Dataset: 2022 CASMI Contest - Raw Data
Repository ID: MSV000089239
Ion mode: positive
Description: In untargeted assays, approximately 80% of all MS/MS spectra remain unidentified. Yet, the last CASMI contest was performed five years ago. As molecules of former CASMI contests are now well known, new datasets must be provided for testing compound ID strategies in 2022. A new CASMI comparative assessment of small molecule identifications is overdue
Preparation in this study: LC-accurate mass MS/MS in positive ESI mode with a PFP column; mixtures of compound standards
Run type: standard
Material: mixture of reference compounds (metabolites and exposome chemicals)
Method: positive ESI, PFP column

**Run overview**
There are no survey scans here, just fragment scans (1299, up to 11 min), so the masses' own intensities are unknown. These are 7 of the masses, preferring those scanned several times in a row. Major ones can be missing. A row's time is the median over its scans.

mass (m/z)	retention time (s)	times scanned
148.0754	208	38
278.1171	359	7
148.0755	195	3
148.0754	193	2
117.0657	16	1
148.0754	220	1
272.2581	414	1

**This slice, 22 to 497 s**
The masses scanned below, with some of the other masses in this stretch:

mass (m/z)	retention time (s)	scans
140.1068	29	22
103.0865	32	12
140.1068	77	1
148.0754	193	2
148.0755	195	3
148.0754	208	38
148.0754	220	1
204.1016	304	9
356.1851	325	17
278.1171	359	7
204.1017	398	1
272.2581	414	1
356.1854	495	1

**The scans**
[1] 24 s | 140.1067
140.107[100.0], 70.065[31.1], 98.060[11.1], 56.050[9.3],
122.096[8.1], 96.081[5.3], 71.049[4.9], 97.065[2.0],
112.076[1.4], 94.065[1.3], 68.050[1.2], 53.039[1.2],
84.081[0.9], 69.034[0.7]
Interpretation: Composition C8H14NO+; not identified further.
Peaks: m/z 56.050 C3H6N+ loss of C5H8O; m/z 70.065 C4H8N+ loss of C4H6O; m/z 71.049 C4H7O+ loss of C4H7N; m/z 94.065 C6H8N+ loss of C2H6O; m/z 96.081 C6H10N+ loss of C2H4O; m/z 97.065 C6H9O+ loss of C2H5N; m/z 98.060 C5H8NO+ loss of C3H6; m/z 112.076 C6H10NO+ loss of C2H4; m/z 122.096 C8H12N+ loss of H2O; m/z 140.107 precursor

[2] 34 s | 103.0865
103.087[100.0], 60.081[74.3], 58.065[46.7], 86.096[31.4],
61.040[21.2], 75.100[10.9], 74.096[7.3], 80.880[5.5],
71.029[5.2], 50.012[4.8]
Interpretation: C4H11N2O+; most likely C4H10N2O as [M+H]+. No structure assigned.
Ranked candidates: propylurea, CCCNC(N)=O as [M+H]+ (0.49); carbamoyl(trimethyl)azanium, C[N+](C)(C)C(N)=O as [M]+ (0.06); none of these (0.45)
Peaks: m/z 58.065 C3H8N+ loss of CH3NO; m/z 60.081 C3H10N+ loss of HNCO; m/z 103.087 precursor

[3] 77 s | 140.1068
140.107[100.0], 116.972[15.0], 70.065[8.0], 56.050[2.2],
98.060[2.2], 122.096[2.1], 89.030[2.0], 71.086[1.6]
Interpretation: C8H14NO+; most likely C8H13NO as [M+H]+. No structure assigned.

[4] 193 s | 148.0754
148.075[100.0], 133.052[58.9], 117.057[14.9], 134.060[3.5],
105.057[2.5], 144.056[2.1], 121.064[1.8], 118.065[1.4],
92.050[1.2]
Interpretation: Tentatively 5-Methoxyindole, COc1ccc2[nH]ccc2c1 (C9H9NO, [M+H]+).
Ranked candidates for C9H9NO [M+H]+: 5-Methoxyindole, COc1ccc2[nH]ccc2c1 (0.68); 6-methoxy-1H-indole, COc1ccc2cc[nH]c2c1 (0.06); 5-methoxy-2H-isoindole, COc1ccc2c[nH]cc2c1 (0.04); none of these (0.22)
Peaks: m/z 117.057 C8H7N+•; m/z 133.052 C8H7NO+•; m/z 134.060 C8H8NO+ loss of CH2; m/z 148.075 precursor

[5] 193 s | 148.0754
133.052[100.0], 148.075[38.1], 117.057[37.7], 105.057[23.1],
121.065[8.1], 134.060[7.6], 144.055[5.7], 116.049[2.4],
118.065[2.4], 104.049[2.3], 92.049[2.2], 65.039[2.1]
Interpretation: Formula C9H9NO, ion [M+H]+. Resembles 5-Methoxyindole (COc1ccc2[nH]ccc2c1) but not peak for peak; possibly an isomer.
Peaks: m/z 116.049 C8H6N+ loss of CH4O; m/z 117.057 C8H7N+•; m/z 118.065 C8H8N+ loss of CH2O; m/z 121.065 C8H9O+ loss of HCN; m/z 133.052 C8H7NO+•; m/z 134.060 C8H8NO+ loss of CH2; m/z 148.075 precursor

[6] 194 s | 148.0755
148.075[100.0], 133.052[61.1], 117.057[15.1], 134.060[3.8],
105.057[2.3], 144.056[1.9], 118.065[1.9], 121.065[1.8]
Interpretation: Tentatively 5-Methoxyindole, COc1ccc2[nH]ccc2c1 (C9H9NO, [M+H]+).
Ranked candidates for C9H9NO [M+H]+: 5-Methoxyindole, COc1ccc2[nH]ccc2c1 (0.68); 6-methoxy-1H-indole, COc1ccc2cc[nH]c2c1 (0.06); 5-methoxy-2H-isoindole, COc1ccc2c[nH]cc2c1 (0.04); none of these (0.22)
Peaks: m/z 117.057 C8H7N+•; m/z 133.052 C8H7NO+•; m/z 134.060 C8H8NO+ loss of CH2; m/z 148.075 precursor

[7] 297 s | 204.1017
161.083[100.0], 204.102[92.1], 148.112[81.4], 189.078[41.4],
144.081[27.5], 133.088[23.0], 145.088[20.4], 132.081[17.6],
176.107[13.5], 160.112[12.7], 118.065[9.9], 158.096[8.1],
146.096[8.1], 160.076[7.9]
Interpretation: [M+H]+ of C12H13NO2: 7-(Dimethylamino)-4-methylcoumarin, Cc1cc(=O)oc2cc(N(C)C)ccc12.
Ranked candidates for C12H13NO2 [M+H]+: 7-(Dimethylamino)-4-methylcoumarin, Cc1cc(=O)oc2cc(N(C)C)ccc12 (0.96); none of these (0.04)
Peaks: m/z 118.065 C8H8N+ loss of C4H6O2; m/z 132.081 C9H10N+ loss of C3H4O2; m/z 144.081 C10H10N+ loss of C2H4O2; m/z 145.088 C10H11N+•; m/z 146.096 C10H12N+ loss of C2H2O2; m/z 148.112 C10H14N+ loss of C2O2; m/z 158.096 C11H12N+ loss of CH2O2; m/z 160.076 C10H10NO+ loss of C2H4O; m/z 160.112 C11H14N+ loss of CO2; m/z 161.083 C10H11NO+•; m/z 176.107 C11H14NO+ loss of CO; m/z 189.078 C11H11NO2+•; m/z 204.102 precursor

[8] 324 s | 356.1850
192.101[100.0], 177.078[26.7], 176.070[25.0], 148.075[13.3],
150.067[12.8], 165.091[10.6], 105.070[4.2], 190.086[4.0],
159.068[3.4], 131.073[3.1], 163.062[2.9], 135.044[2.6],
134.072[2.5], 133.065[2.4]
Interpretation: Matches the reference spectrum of Tetrahydropalmatine. Formula C21H25NO4, ion [M+H]+, structure COc1cc2c(cc1OC)C1Cc3ccc(OC)c(OC)c3CN1CC2. Regioisomers cannot be ruled out by MS2.
Peaks: m/z 105.070 C8H9+; m/z 133.065 C9H9O+; m/z 135.044 C8H7O2+; m/z 148.075 C9H10NO+; m/z 150.067 C9H10O2+•; m/z 165.091 C10H13O2+; m/z 176.070 C10H10NO2+; m/z 177.078 C10H11NO2+•; m/z 190.086 C11H12NO2+; m/z 192.101 C11H14NO2+

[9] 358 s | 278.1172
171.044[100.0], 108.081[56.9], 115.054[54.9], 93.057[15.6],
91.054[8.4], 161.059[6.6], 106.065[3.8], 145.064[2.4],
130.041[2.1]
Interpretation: C18H16NO2+; most likely C18H15NO2 as [M+H]+. No structure assigned.
Ranked candidates for C18H15NO2 [M+H]+: 3-hydroxy-N-(2-methylphenyl)naphthalene-2-carboxamide, Cc1ccccc1NC(=O)c1cc2ccccc2cc1O (0.28); 3-hydroxy-N-(4-methylphenyl)naphthalene-2-carboxamide, Cc1ccc(NC(=O)c2cc3ccccc3cc2O)cc1 (0.03); none of these (0.69)
Peaks: m/z 91.054 C7H7+; m/z 93.057 C6H7N+•; m/z 108.081 C7H10N+; m/z 115.054 C9H7+; m/z 161.059 C10H9O2+; m/z 171.044 C11H7O2+

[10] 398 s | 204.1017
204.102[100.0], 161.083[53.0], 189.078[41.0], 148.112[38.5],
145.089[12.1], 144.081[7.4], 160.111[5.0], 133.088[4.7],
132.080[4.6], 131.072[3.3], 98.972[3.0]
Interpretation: C12H14NO2+; most likely C12H13NO2 as [M+H]+. No structure assigned.
Ranked candidates for C12H13NO2 [M+H]+: 7-(Dimethylamino)-4-methylcoumarin, Cc1cc(=O)oc2cc(N(C)C)ccc12 (0.19); none of these (0.81)
Peaks: m/z 132.080 C9H10N+ loss of C3H4O2; m/z 144.081 C10H10N+ loss of C2H4O2; m/z 145.089 C10H11N+•; m/z 148.112 C10H14N+ loss of C2O2; m/z 160.111 C11H14N+ loss of CO2; m/z 161.083 C10H11NO+•; m/z 189.078 C11H11NO2+•; m/z 204.102 precursor

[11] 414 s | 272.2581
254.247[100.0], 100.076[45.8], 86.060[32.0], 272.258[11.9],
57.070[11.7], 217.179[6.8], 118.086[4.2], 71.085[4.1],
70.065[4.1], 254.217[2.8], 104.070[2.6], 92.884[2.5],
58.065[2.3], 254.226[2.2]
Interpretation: Composition C16H34NO2+; not identified further.
Peaks: m/z 57.070 C4H9+; m/z 70.065 C4H8N+; m/z 71.085 C5H11+; m/z 86.060 C4H8NO+; m/z 100.076 C5H10NO+; m/z 118.086 C5H12NO2+; m/z 254.247 C16H32NO+ loss of H2O; m/z 272.258 precursor

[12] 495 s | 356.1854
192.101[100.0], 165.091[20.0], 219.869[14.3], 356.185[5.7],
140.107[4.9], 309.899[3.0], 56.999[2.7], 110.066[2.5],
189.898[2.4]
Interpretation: Composition C21H26NO4+; not identified further.
Peaks: m/z 140.107 C8H14NO+; m/z 165.091 C10H13O2+; m/z 192.101 C11H14NO2+; m/z 356.185 precursor

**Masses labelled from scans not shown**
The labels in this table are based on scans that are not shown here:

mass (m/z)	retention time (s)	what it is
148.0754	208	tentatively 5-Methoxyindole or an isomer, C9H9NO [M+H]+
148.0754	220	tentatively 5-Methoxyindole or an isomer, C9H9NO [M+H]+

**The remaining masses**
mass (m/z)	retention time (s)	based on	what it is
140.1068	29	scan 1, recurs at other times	C8H14NO+ (perhaps background, or a peak's tail)
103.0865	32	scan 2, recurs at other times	probably C4H10N2O [M+H]+ (perhaps background, or a peak's tail)
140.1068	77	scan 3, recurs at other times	probably C8H13NO [M+H]+ (perhaps background, or a peak's tail)
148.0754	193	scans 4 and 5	tentatively 5-Methoxyindole, C9H9NO [M+H]+
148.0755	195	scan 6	tentatively 5-Methoxyindole, C9H9NO [M+H]+
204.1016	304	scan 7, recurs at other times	7-(Dimethylamino)-4-methylcoumarin, C12H13NO2 [M+H]+, usually a lab contaminant (perhaps background, or a peak's tail)
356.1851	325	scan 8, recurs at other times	putatively Tetrahydropalmatine, C21H25NO4 [M+H]+ (perhaps background, or a peak's tail)
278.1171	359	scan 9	probably C18H15NO2 [M+H]+
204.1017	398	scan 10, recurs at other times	probably C12H13NO2 [M+H]+ (perhaps background, or a peak's tail)
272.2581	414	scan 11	C16H34NO2+
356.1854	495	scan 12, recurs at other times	C21H26NO4+ (perhaps background, or a peak's tail)